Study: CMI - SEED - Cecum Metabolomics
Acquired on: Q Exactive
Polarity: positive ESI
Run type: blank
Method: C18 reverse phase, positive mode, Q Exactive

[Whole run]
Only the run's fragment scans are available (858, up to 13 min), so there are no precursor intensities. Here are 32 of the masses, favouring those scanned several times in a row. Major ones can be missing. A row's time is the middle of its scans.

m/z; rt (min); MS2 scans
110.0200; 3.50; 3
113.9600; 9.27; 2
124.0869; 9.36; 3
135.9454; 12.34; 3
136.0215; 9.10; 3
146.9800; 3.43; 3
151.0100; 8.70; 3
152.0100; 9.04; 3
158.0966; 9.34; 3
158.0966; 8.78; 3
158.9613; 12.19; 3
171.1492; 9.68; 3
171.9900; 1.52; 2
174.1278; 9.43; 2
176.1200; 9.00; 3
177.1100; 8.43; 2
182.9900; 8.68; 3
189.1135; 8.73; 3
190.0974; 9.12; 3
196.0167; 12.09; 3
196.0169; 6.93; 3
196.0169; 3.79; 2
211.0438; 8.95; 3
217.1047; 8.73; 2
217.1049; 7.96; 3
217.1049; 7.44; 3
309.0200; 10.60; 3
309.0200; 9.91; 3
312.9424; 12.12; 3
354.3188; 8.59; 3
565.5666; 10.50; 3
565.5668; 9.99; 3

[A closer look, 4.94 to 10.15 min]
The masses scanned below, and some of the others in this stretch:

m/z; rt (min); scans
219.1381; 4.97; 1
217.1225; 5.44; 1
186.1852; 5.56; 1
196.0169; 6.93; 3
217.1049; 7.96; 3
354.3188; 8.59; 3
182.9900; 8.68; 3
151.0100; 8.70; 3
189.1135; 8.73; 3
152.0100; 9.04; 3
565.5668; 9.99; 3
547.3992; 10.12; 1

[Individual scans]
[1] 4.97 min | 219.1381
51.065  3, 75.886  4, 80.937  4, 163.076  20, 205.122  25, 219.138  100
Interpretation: Ion formula C14H19O2+; adduct and structure open.
Fragment ions:
- m/z 163.076 C10H11O2+ loss of C4H8
- m/z 205.122 C13H17O2+ loss of CH2
- m/z 219.138 C14H19O2+ precursor

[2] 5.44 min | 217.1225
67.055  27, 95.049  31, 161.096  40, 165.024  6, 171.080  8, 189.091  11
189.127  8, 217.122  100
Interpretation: Ion formula C14H17O2+; adduct and structure open.
Fragment ions:
- m/z 67.055 C5H7+ loss of C9H10O2
- m/z 95.049 C6H7O+ loss of C8H10O
- m/z 161.096 C11H13O+ loss of C3H4O
- m/z 171.080 C12H11O+ loss of C2H6O
- m/z 189.091 C12H13O2+ loss of C2H4
- m/z 189.127 C13H17O+ loss of CO
- m/z 217.122 C14H17O2+ precursor

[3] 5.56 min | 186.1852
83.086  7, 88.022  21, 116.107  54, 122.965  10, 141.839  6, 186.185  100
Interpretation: Ion C11H24NO+, likely [M+H]+ of C11H23NO; structure open.
Structure candidates for C11H23NO [M+H]+, most likely first:
- 3-methyl-N-(2-methylbutyl)pentanamide, CCC(C)CNC(=O)CC(C)CC 7%
- N-[(2S)-2-methylbutyl]hexanamide, CCCCCC(=O)NCC(C)CC 6%
- CCC(C)CNC(=O)C(C)C(C)C (in silico) 6%
- 4-methyl-N-(2-methylbutyl)pentanamide, CCC(C)CNC(=O)CCC(C)C 5%
- N-pentylhexanamide, CCCCCNC(=O)CCCCC 3%
- something else 73%
Fragment ions:
- m/z 83.086 C6H11+ loss of C5H13NO
- m/z 116.107 C6H14NO+ loss of C5H10
- m/z 186.185 C11H24NO+ precursor

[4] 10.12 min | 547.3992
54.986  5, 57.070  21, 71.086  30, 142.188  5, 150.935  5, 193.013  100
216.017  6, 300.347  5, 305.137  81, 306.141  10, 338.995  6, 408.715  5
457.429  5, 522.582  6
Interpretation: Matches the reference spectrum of Tris(2-ethylhexyl)trimellitate. Formula C33H54O6, ion [M+H]+, structure CCCCC(CC)COC(=O)c1ccc(C(=O)OCC(CC)CCCC)c(C(=O)OCC(CC)CCCC)c1. Stereochemistry is not determined.
Fragment ions:
- m/z 57.070 C4H9+
- m/z 71.086 C5H11+
- m/z 193.013 C9H5O5+
- m/z 305.137 C17H21O5+

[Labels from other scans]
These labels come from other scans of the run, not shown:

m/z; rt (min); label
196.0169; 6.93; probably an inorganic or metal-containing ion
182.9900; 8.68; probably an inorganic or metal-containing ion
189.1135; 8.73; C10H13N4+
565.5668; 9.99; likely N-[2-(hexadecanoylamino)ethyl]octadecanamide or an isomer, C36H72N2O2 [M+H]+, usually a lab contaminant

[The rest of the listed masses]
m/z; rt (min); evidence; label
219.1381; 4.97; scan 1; C14H19O2+
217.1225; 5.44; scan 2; C14H17O2+
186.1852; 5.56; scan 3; probably C11H23NO [M+H]+
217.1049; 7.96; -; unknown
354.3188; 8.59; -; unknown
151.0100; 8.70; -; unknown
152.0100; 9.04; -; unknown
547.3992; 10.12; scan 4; putatively Tris(2-ethylhexyl)trimellitate or an isomer, C33H54O6 [M+H]+, usually a lab contaminant